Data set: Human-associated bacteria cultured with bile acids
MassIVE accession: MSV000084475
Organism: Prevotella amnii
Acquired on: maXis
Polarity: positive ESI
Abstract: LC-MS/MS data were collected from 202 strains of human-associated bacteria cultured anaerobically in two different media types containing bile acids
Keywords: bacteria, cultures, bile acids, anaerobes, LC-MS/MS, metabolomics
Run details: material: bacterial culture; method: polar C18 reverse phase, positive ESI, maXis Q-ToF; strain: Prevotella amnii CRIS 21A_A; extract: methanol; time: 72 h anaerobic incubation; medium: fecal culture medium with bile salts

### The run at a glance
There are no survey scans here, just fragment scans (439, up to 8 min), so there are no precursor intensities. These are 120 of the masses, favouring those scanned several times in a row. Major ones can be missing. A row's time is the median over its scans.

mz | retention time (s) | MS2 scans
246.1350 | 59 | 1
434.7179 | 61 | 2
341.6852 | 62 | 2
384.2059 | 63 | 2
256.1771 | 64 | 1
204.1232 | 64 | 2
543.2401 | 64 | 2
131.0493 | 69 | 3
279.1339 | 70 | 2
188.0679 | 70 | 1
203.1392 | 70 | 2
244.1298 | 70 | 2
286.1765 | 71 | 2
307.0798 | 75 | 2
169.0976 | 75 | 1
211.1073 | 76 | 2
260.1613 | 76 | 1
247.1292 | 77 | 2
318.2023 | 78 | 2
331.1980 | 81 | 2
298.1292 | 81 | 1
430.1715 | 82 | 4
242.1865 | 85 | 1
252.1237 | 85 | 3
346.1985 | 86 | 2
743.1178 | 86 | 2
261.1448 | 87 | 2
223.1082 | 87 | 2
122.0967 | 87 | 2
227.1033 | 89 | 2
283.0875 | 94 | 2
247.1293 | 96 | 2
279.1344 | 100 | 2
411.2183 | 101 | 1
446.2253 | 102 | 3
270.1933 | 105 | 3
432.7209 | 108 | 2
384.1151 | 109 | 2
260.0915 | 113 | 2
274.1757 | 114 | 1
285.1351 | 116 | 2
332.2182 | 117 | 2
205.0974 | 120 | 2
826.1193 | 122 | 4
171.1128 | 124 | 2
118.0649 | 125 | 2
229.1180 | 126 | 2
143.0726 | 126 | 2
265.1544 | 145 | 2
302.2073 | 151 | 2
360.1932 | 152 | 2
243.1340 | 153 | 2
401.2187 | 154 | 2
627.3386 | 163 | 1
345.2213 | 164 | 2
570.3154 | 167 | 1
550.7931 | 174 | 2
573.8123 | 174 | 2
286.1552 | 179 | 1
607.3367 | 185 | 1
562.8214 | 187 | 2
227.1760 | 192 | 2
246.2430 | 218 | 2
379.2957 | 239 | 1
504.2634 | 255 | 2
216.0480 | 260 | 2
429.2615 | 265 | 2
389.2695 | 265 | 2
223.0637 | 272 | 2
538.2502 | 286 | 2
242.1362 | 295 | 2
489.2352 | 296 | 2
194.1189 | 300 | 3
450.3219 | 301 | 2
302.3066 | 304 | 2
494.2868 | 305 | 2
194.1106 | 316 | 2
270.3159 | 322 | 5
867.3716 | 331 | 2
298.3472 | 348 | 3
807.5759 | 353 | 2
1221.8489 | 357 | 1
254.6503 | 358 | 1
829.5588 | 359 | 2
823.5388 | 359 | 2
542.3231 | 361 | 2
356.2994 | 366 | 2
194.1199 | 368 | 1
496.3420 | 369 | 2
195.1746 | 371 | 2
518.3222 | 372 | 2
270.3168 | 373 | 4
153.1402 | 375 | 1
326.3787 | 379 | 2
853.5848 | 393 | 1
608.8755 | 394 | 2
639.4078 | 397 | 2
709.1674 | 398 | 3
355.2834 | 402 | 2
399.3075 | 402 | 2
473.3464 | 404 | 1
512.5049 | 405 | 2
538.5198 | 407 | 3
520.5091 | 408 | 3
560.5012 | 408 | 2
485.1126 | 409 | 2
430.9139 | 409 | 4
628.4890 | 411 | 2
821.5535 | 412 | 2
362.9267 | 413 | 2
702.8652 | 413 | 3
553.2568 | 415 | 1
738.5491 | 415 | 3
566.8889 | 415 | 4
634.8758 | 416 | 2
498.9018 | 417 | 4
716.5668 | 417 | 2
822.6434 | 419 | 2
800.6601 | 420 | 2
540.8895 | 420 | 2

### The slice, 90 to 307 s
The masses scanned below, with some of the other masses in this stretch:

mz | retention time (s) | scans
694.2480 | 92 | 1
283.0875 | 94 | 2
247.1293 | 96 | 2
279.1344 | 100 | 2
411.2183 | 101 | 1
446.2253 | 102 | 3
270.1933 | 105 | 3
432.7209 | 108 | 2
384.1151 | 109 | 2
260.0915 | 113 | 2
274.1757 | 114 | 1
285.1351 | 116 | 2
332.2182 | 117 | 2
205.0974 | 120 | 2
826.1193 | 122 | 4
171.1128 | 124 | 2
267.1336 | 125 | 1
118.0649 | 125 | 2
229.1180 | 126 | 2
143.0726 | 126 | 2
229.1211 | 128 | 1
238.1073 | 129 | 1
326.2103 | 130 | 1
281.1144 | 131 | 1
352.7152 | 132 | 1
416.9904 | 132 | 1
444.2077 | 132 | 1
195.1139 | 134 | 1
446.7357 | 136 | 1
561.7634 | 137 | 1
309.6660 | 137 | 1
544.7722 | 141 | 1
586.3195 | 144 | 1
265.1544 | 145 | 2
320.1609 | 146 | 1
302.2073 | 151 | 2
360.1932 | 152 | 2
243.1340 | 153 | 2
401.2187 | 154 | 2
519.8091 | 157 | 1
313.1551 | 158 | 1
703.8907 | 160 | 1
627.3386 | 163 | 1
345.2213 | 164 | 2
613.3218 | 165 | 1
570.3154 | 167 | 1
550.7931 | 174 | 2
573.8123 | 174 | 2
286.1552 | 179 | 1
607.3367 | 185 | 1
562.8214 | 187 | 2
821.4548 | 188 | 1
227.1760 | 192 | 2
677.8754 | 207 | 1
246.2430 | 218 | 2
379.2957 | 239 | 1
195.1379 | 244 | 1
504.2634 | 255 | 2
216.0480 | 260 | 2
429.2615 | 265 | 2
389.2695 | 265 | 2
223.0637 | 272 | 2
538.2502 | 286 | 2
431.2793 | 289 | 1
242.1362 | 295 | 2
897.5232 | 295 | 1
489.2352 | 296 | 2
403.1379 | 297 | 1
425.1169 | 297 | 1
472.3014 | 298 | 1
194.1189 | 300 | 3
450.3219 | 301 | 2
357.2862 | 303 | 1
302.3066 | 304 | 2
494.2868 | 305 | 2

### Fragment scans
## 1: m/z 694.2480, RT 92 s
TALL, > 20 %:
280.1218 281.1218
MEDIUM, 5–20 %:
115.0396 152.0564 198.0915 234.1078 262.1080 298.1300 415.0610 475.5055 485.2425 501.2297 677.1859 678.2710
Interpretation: Low-mass fragments fit 115.0396 C5H7O3+. No confident formula. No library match.

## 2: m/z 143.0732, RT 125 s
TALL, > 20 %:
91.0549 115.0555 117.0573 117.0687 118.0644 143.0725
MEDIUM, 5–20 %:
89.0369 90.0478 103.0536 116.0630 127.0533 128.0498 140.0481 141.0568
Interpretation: Mass differences fit HCN to 116.0630. Low-mass fragments fit 128.0498 C9H6N+, 103.0536 C8H7+. No confident formula. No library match.

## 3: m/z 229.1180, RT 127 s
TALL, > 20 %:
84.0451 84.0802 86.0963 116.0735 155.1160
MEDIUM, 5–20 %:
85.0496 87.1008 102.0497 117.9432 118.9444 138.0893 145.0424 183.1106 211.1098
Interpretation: Best ion formula, uncertain: C10H17N2O4+. Class: Carboxylic acids and derivatives.
Peak assignments: 84.0451 C4H6NO+; 84.0802 C5H10N+; 86.0963 C5H12N+

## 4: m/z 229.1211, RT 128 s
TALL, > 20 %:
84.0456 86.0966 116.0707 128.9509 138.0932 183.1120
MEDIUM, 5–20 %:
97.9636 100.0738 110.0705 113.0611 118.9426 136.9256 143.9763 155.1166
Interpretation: Low-mass fragments fit 86.0966 C5H12N+, 84.0456 C4H6NO+. No confident formula. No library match.

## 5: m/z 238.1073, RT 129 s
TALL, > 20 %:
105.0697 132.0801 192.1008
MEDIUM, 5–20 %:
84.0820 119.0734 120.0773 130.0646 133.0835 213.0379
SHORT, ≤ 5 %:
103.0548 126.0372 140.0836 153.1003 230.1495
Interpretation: Ion formula C12H16NO4+; adduct and structure open. This scan alone may not settle the call.

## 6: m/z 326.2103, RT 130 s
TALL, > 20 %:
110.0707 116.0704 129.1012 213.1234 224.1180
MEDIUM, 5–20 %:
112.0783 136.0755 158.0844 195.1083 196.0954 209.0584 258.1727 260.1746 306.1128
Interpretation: Best ion formula, uncertain: C21H28NO2+. This scan alone may not settle the call. Much of the strong signal is not assigned to this ion.

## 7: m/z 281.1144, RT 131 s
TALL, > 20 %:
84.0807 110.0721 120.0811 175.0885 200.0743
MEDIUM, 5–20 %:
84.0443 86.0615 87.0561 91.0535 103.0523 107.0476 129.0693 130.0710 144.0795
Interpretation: [M+H]+ of C13H16N2O5; a weak lead is Asp-Phe, NC(CC(=O)O)C(=O)NC(Cc1ccccc1)C(=O)O or something close to it.
Peak assignments: 84.0443 C4H6NO+; 84.0807 C5H10N+; 87.0561 C3H7N2O+; 91.0535 C7H7+; 120.0811 C8H10N+; 129.0693 C10H9+

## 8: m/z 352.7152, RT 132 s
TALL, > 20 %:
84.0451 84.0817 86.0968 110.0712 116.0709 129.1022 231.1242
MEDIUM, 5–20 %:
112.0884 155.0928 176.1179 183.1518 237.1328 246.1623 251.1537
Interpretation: Low-mass fragments fit 116.0709 C5H10NO2+, 110.0712 C5H8N3+, 86.0968 C5H12N+, 84.0817 C5H10N+, 84.0451 C4H6NO+. No confident formula. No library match.

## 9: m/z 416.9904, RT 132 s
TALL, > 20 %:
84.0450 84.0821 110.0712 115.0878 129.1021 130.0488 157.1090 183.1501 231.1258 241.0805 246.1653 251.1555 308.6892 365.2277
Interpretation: Low-mass fragments fit 115.0878 C5H11N2O+, 110.0712 C5H8N3+, 84.0450 C4H6NO+. No confident formula. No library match.

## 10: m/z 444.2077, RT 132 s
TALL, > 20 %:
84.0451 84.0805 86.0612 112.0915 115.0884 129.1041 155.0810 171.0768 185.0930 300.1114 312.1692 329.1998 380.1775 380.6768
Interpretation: Low-mass fragments fit 171.0768 C7H11N2O3+, 86.0612 C4H8NO+, 84.0805 C5H10N+, 84.0451 C4H6NO+. No confident formula. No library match.

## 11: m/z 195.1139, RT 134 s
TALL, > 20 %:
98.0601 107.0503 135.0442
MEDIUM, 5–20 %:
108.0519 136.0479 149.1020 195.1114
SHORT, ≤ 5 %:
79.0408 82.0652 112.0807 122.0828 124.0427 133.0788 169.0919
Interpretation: Ion formula C10H15N2O2+; adduct and structure open. This scan alone may not settle the call.
Peak assignments: 98.0601 C5H8NO+; 107.0503 C7H7O+; 135.0442 C8H7O2+; 195.1114 C10H15N2O2+ precursor

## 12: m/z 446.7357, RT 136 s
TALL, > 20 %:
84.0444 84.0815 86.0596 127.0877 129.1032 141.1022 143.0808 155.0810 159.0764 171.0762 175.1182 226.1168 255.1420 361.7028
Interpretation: Low-mass fragments fit 171.0762 C7H11N2O3+, 159.0764 C6H11N2O3+, 129.1032 C6H13N2O+, 127.0877 C6H11N2O+, 86.0596 C4H8NO+, 84.0815 C5H10N+, 84.0444 C4H6NO+. No confident formula. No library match.

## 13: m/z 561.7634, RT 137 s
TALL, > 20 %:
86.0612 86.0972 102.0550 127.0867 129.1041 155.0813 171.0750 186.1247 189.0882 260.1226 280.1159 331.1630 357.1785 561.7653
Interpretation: Low-mass fragments fit 102.0550 C4H8NO2+, 86.0972 C5H12N+, 86.0612 C4H8NO+. No confident formula. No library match.

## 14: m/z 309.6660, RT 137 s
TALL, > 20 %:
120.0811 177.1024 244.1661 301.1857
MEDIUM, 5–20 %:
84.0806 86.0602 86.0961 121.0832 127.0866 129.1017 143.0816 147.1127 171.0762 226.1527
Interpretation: Low-mass fragments fit 86.0961 C5H12N+, 86.0602 C4H8NO+, 84.0806 C5H10N+. No confident formula. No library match.

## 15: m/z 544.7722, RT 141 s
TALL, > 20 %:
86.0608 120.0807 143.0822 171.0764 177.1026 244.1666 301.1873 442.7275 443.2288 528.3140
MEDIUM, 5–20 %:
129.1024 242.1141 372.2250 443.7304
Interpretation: Low-mass fragments fit 171.0764 C7H11N2O3+, 120.0807 C8H10N+, 86.0608 C4H8NO+. No confident formula. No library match.

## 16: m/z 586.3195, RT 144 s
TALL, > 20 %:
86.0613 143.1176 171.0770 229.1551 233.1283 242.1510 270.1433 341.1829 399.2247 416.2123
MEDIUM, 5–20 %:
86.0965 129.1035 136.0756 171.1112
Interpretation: C25H44N7O9+; most likely C25H43N7O9 as [M+H]+. No structure assigned.
Peak assignments: 86.0965 C5H12N+; 129.1035 C6H13N2O+; 136.0756 C8H10NO+; 143.1176 C7H15N2O+; 171.0770 C7H11N2O3+; 229.1551 C11H21N2O3+; 233.1283 C13H17N2O2+; 242.1510 C11H20N3O3+; 399.2247 C18H31N4O6+; 416.2123 C12H30N7O9+

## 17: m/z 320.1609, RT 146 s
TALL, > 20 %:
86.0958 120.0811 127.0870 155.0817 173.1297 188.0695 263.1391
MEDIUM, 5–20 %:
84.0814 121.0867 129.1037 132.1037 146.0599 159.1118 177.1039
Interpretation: C16H22N3O4+; most likely C16H21N3O4 as [M+H]+. No structure assigned.
Peak assignments: 84.0814 C5H10N+; 86.0958 C5H12N+; 120.0811 C8H10N+; 127.0870 C6H11N2O+; 146.0599 C9H8NO+; 155.0817 C7H11N2O2+; 173.1297 C8H17N2O2+; 263.1391 C14H19N2O3+

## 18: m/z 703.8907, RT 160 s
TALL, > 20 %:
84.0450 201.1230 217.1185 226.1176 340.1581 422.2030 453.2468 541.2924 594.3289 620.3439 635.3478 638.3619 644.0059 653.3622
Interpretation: Low-mass fragments fit 84.0450 C4H6NO+. No confident formula. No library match.

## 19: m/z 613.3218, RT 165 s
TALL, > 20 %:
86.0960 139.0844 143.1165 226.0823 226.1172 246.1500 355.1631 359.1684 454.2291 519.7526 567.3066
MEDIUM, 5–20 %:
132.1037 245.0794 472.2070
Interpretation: Low-mass fragments fit 86.0960 C5H12N+. No confident formula. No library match.

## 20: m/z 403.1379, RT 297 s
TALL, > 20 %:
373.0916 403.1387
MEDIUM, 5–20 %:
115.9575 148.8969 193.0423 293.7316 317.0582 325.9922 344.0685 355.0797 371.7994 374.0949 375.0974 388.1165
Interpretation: C21H23O8+; most likely C21H22O8 as [M+H]+. No structure assigned. Class: Flavonoids.
Peak assignments: 373.0916 C19H17O8+; 388.1165 C20H20O8+•; 403.1387 C21H23O8+ precursor
Ranked candidates for C21H22O8 [M+H]+: 0.13 Nobiletin, COc1ccc(-c2cc(=O)c3c(OC)c(OC)c(OC)c(OC)c3o2)cc1OC; 0.08 Hexamethylquercetagetin, COc1ccc(-c2oc3cc(OC)c(OC)c(OC)c3c(=O)c2OC)cc1OC; 0.07 COc1ccc(OC)c(-c2cc(=O)c3c(OC)c(OC)c(OC)c(OC)c3o2)c1; 0.72 other

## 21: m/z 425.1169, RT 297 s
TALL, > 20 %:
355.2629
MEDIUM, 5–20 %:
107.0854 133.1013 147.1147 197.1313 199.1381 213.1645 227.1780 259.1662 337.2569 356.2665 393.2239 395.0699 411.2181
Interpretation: Comes out with scan 20, and together they fit one molecule, C21H22O8, as [M+H]+ there and [M+Na]+ here. From this scan alone: Low-mass fragments fit 133.1013 C10H13+, 107.0854 C8H11+. No confident formula. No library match.

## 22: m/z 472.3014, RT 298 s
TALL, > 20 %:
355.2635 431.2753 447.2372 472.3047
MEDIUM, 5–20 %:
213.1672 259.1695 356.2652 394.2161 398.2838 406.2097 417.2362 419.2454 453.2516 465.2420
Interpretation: Likely glycodeoxycholic acid, CC(CCC(=O)NCC(=O)O)C1CCC2C3CCC4CC(O)CCC4(C)C3CC(O)C12C or a close isomer (C26H43NO5, [M+Na]+). This scan alone may not settle the call.
Peak assignments: 259.1695 C17H23O2+; 398.2838 C26H38O3+•; 431.2753 C24H40NaO5+; 472.3047 C26H43NNaO5+ precursor
Ranked candidates for C26H43NO5 [M+Na]+: 0.28 glycodeoxycholic acid, CC(CCC(=O)NCC(=O)O)C1CCC2C3CCC4CC(O)CCC4(C)C3CC(O)C12C; 0.04 Glycohyodeoxycholic acid, CC(CCC(=O)NCC(=O)O)C1CCC2C3CC(O)C4CC(O)CCC4(C)C3CCC12C; 0.04 CC(CCC(=O)O)C1CCC2C3CCC4CC(OC(=O)CN)CCC4(C)C3CC(O)C12C; 0.64 other

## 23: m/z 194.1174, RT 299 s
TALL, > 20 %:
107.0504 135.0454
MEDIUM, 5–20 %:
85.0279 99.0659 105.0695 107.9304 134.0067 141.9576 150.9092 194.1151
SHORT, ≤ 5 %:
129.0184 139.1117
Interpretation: Ion formula C11H16NO2+; adduct and structure open. This scan alone may not settle the call.
Peak assignments: 85.0279 C4H5O2+; 105.0695 C8H9+; 107.0504 C7H7O+; 135.0454 C8H7O2+; 139.1117 C9H15O+
Ranked candidates for C11H16NO2 [M]+: 0.24 (4-carboxyphenyl)methyl-trimethylazanium, C[N+](C)(C)Cc1ccc(C(=O)O)cc1; 0.76 other

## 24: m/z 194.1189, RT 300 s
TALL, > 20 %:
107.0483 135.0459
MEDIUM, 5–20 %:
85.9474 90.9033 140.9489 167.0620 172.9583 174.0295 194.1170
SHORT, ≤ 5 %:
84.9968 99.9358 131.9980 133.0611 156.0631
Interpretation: Ion formula C11H16NO2+; adduct and structure open. This scan alone may not settle the call. Much of the strong signal is not assigned to this ion.

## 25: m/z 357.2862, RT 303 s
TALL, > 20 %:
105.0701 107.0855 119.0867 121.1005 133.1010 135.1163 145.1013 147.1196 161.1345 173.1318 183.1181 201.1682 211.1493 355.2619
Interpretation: Low-mass fragments fit 145.1013 C11H13+, 135.1163 C10H15+, 133.1010 C10H13+, 119.0867 C9H11+, 107.0855 C8H11+, 105.0701 C8H9+. No confident formula. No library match.

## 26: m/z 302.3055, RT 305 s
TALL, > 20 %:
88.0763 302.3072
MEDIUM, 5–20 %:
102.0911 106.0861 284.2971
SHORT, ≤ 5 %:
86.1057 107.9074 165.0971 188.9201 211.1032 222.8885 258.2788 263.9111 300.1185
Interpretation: Ion formula C18H40NO2+; adduct and structure open.
Peak assignments: 88.0763 C4H10NO+; 102.0911 C5H12NO+; 106.0861 C4H12NO2+; 258.2788 C16H36NO+; 284.2971 C18H38NO+; 302.3072 C18H40NO2+ precursor

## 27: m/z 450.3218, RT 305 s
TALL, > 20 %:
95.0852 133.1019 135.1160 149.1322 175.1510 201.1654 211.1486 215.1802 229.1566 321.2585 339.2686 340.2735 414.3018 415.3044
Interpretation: Appears at about the same time as scan 22, and the two masses fit one molecule, C26H43NO5, as [M+Na]+ there and [M+H]+ here. Without that clue: Likely Glycoursodeoxycholic acid, CC(CCC(=O)NCC(=O)O)C1CCC2C3C(O)CC4CC(O)CCC4(C)C3CCC12C (C26H43NO5, [M+H]+). Class: Steroids and steroid derivatives.
Peak assignments: 95.0852 C7H11+; 133.1019 C10H13+; 149.1322 C11H17+; 201.1654 C15H21+; 211.1486 C16H19+; 215.1802 C16H23+; 321.2585 C24H33+; 339.2686 C24H35O+; 414.3018 C26H40NO3+
Ranked candidates for C26H43NO5 [M+H]+: 0.81 Glycoursodeoxycholic acid, CC(CCC(=O)NCC(=O)O)C1CCC2C3C(O)CC4CC(O)CCC4(C)C3CCC12C; 0.03 glycodeoxycholic acid, CC(CCC(=O)NCC(=O)O)C1CCC2C3CCC4CC(O)CCC4(C)C3CC(O)C12C; 0.16 other

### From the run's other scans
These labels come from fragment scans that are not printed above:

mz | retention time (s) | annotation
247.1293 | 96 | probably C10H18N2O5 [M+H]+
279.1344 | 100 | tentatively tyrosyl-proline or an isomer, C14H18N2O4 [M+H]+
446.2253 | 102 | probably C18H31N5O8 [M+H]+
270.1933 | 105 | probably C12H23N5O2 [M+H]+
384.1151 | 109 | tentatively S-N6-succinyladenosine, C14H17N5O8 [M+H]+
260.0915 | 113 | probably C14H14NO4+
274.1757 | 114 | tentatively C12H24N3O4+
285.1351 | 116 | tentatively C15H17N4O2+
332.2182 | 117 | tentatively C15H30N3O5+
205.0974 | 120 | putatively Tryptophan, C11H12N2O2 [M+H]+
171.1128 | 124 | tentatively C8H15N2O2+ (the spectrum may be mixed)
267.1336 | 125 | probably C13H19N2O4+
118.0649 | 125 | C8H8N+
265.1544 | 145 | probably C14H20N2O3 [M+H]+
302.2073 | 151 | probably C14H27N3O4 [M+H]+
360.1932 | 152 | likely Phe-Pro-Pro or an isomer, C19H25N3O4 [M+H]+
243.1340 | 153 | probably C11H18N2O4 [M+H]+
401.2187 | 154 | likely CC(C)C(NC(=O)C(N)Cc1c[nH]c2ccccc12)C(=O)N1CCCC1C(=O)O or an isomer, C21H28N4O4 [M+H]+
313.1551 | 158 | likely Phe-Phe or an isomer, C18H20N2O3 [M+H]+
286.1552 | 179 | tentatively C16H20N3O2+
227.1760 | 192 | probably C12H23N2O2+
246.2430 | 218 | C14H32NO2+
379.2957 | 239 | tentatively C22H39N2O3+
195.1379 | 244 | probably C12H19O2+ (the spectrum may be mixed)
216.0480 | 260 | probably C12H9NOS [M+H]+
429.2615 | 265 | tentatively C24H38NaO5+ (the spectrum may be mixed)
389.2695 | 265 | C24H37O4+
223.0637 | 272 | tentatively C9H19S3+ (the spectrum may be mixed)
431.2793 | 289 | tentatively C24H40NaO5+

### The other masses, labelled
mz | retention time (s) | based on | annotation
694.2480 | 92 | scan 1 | no label
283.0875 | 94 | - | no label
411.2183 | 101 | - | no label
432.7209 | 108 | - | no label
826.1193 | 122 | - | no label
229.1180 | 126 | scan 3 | tentatively C10H17N2O4+
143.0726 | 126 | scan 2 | no label
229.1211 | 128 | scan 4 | no label
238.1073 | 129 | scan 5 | probably C12H16NO4+
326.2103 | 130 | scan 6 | tentatively C21H28NO2+ (the spectrum may be mixed)
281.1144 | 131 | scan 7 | tentatively Asp-Phe or an isomer, C13H16N2O5 [M+H]+
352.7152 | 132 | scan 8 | no label
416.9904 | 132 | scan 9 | no label
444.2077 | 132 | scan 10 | no label
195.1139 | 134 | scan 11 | probably C10H15N2O2+
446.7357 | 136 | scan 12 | no label
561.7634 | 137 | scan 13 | no label
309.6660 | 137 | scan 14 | no label
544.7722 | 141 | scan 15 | no label
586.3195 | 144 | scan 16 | probably C25H43N7O9 [M+H]+
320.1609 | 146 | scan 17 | probably C16H21N3O4 [M+H]+
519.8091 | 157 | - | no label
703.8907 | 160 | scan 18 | no label
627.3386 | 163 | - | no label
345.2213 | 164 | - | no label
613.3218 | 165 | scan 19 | no label
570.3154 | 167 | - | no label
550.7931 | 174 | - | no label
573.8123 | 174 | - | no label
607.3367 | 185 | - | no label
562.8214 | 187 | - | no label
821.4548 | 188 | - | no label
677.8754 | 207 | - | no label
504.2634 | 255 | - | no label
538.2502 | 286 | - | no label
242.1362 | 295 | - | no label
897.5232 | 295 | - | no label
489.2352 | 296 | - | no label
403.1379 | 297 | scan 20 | probably C21H22O8 [M+H]+
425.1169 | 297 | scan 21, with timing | probably [M+Na]+ of the molecule that gives 403.1379 (C21H22O8)
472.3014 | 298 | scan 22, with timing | likely glycodeoxycholic acid or an isomer, C26H43NO5 [M+Na]+, though it may just be [M+Na]+ of the molecule that gives 450.3219 (likely Glycoursodeoxycholic acid)
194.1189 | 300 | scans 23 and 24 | probably C11H16NO2+
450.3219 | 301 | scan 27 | likely Glycoursodeoxycholic acid, C26H43NO5 [M+H]+
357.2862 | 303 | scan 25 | no label
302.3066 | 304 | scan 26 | C18H40NO2+
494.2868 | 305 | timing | probably [M+2Na-H]+ of the molecule that gives 450.3219 (likely Glycoursodeoxycholic acid)

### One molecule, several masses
- At 297 s, 2 masses probably come from one molecule, C21H22O8: 403.1379 [M+H]+ and 425.1169 [M+Na]+.
- At 301 s, 2 masses probably come from one molecule, likely Glycoursodeoxycholic acid (C26H43NO5): 450.3219 [M+H]+ and 494.2868 [M+2Na-H]+.